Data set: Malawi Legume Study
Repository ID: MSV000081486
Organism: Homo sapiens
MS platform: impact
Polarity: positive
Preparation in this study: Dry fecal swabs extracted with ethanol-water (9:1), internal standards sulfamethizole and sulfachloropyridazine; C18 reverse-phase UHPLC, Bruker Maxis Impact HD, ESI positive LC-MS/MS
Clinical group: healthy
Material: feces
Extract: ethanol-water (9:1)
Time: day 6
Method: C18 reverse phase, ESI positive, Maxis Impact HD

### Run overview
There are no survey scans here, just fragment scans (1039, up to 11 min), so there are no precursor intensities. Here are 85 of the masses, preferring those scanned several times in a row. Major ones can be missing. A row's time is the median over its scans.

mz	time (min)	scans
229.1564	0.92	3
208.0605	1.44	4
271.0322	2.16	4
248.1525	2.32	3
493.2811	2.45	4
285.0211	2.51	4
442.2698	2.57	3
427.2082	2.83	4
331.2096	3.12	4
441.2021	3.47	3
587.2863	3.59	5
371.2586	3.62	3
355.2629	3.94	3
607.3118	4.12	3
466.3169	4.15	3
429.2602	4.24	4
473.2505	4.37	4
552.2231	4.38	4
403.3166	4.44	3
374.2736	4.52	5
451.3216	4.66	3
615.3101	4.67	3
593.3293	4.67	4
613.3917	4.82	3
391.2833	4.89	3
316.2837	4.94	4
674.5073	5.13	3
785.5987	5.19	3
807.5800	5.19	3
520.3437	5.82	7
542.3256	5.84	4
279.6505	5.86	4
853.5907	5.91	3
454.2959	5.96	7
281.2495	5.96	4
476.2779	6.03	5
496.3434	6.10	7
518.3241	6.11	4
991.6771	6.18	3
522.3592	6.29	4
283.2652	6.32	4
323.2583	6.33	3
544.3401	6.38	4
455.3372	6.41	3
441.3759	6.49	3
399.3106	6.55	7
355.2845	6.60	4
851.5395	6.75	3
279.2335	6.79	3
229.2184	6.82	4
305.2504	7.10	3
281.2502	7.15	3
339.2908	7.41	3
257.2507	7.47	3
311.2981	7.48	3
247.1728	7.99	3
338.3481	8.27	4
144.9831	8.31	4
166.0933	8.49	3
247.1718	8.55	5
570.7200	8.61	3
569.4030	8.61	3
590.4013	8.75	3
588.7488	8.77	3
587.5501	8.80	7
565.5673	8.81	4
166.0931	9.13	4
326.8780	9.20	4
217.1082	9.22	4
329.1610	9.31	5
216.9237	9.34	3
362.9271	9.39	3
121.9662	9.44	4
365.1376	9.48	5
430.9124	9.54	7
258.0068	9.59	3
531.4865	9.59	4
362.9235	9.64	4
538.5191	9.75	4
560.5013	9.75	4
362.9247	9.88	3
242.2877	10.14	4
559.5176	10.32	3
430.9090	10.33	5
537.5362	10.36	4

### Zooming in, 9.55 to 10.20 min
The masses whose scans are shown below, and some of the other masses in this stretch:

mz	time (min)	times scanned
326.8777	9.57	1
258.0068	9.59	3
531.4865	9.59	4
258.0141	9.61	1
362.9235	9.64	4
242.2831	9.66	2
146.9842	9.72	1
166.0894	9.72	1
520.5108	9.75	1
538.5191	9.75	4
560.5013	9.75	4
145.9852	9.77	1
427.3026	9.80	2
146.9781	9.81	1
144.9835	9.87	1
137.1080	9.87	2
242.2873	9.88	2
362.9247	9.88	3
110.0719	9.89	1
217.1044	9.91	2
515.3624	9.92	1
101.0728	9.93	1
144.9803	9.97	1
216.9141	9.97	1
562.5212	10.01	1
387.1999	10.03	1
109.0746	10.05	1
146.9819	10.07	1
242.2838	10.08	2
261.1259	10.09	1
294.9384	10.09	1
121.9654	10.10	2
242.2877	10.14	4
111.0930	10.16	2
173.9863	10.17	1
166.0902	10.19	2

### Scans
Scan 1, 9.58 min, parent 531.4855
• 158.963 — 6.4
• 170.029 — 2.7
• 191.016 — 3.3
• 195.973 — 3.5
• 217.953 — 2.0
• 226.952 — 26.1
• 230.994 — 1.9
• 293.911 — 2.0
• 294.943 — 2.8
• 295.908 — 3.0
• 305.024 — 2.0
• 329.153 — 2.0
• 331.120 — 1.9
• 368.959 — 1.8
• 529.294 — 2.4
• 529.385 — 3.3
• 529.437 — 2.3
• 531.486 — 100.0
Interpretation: The ion is C32H64N2NaO2+. Another ion of the same compound would help confirm this.

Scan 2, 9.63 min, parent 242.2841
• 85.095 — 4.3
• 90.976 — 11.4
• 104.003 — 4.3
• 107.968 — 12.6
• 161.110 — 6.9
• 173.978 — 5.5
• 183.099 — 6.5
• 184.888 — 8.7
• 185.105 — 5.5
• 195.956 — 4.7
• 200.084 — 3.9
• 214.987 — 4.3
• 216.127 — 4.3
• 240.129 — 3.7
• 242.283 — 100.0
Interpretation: Tentative composition C16H36N+.

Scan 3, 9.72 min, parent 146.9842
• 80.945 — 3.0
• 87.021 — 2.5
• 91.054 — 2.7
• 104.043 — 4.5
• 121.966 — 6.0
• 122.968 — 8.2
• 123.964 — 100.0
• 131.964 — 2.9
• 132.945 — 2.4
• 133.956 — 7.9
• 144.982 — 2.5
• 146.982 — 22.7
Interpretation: Reads as inorganic or metal-containing ion.

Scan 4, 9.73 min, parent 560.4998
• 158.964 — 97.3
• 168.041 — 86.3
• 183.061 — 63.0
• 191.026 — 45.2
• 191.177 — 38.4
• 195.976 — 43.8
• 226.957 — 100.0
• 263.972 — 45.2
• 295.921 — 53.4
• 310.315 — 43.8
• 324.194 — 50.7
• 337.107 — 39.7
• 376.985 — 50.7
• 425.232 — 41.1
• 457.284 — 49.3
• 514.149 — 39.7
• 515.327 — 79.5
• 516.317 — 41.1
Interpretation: Tentative composition C36H66NO3+. This scan alone may not settle the call.

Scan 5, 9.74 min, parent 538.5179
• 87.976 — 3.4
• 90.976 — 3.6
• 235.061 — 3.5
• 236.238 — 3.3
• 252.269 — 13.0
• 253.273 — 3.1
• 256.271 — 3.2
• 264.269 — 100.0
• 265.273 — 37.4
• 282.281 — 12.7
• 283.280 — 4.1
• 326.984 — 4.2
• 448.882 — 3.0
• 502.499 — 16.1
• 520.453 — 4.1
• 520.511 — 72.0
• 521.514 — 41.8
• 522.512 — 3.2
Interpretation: ceramide; Cer 18:1;O2/16:0; C34H67NO3; [M+H]+.
Assigned peaks: m/z 252.269 C17H34N+; m/z 264.269 C18H34N+; m/z 282.281 C18H36NO+; m/z 502.499 C34H64NO+ (loss of 2 H2O); m/z 520.511 C34H66NO2+ (loss of H2O)

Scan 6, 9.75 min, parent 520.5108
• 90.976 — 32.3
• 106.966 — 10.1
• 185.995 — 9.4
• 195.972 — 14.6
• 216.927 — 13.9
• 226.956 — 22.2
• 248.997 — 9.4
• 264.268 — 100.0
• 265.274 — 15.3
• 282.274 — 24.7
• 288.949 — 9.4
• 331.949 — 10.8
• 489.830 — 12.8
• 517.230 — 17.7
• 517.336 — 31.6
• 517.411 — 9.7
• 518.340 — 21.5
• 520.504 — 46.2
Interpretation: Elutes with scan 5, and together they fit one molecule, C34H67NO3, as [M+H]+ there and [M+H-H2O]+ here. The ion is then C34H66NO2+.

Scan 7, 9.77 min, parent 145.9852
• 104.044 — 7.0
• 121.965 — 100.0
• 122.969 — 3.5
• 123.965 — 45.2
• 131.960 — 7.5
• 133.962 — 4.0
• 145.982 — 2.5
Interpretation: Reads as inorganic or metal-containing ion.

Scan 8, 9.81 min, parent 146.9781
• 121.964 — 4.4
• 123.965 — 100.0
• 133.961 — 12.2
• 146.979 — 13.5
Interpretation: Reads as inorganic or metal-containing ion.

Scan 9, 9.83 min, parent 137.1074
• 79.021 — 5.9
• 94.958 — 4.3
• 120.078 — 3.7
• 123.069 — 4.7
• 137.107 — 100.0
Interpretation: C8H13N2+; most likely C8H12N2 as [M+H]+. No structure assigned.

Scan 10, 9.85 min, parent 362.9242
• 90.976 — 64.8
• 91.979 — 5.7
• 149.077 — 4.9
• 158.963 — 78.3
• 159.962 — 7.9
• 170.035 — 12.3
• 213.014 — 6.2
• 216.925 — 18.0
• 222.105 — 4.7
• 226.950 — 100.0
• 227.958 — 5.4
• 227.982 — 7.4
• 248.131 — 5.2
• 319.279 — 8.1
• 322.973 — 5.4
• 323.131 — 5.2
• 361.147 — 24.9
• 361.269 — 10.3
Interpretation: Reads as salt cluster ion.

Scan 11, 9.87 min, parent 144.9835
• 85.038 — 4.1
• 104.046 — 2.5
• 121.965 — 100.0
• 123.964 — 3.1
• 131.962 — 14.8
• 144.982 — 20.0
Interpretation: Tentative composition C5H2N2NaS+. This scan alone may not settle the call. Much of the strong signal is not assigned to this ion.

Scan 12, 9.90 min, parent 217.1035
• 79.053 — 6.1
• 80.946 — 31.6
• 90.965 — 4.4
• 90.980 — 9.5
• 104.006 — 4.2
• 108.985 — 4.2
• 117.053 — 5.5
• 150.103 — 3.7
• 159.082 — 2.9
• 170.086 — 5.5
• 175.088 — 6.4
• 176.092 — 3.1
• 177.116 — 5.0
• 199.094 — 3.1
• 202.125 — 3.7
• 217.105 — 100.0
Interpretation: Reads as inorganic or metal-containing ion. This scan alone may not settle the call.

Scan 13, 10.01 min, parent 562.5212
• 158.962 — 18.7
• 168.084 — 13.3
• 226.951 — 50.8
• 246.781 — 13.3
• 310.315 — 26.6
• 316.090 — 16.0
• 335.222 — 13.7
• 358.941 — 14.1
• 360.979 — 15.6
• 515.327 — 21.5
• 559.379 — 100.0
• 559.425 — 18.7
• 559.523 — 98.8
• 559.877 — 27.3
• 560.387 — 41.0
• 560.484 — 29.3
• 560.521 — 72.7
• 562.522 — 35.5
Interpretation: Tentative composition C36H68NO3+. This scan alone may not settle the call. Much of the strong signal is not assigned to this ion.

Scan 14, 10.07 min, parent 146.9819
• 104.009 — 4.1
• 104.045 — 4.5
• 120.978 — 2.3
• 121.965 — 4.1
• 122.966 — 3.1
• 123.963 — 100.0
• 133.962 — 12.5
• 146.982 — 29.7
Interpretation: Reads as inorganic or metal-containing ion.

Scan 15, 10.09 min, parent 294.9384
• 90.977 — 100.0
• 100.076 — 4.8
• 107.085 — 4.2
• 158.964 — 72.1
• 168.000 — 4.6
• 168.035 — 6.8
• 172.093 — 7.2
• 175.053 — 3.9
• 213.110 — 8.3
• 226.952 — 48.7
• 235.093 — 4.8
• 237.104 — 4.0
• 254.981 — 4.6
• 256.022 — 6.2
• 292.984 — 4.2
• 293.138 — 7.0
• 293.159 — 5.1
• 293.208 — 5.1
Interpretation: Reads as salt cluster ion.

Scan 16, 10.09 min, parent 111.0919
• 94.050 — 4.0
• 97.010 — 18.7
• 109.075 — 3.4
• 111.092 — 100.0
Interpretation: Tentative composition C6H11N2+.

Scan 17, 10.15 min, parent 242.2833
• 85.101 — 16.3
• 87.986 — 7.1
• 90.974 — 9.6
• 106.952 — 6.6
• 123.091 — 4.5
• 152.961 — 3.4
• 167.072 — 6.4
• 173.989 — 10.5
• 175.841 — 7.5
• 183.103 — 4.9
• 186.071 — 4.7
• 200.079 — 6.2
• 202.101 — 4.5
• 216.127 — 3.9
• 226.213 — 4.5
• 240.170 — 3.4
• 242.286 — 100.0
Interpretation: The ion is C16H36N+. This scan alone may not settle the call.

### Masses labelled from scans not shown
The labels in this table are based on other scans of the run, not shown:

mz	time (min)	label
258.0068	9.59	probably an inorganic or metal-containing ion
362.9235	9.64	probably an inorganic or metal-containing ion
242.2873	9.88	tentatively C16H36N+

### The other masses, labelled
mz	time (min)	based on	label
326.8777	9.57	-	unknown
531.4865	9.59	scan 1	probably C32H64N2NaO2+
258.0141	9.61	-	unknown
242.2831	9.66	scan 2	tentatively C16H36N+
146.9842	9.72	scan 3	probably an inorganic or metal-containing ion
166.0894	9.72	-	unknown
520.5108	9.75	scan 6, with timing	probably [M+H-H2O]+ of the molecule that gives 538.5191 (Cer 18:1;O2/16:0)
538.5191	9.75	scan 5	Cer 18:1;O2/16:0, C34H67NO3 [M+H]+
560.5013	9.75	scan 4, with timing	tentatively C36H66NO3+, though it may just be [M+Na]+ of the molecule that gives 538.5191 (Cer 18:1;O2/16:0)
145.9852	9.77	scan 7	probably an inorganic or metal-containing ion
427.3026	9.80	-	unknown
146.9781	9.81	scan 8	probably an inorganic or metal-containing ion
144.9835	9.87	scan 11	tentatively C5H2N2NaS+ (the spectrum may be mixed)
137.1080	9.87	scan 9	probably C8H12N2 [M+H]+
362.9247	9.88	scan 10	probably a salt cluster ion
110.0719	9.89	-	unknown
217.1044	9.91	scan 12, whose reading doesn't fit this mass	unknown
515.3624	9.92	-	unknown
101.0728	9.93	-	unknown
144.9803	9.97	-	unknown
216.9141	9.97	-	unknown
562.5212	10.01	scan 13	tentatively C36H68NO3+ (the spectrum may be mixed)
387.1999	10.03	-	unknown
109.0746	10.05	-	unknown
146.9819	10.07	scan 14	probably an inorganic or metal-containing ion
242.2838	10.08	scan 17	probably C16H36N+
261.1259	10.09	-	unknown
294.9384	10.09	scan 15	probably a salt cluster ion
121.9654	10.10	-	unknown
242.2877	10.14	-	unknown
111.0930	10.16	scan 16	tentatively C6H11N2+
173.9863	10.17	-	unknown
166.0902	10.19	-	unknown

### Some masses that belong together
- At 9.75 min, 2 masses probably come from one molecule, Cer 18:1;O2/16:0 (C34H67NO3): 538.5191 [M+H]+ and 520.5108 [M+H-H2O]+.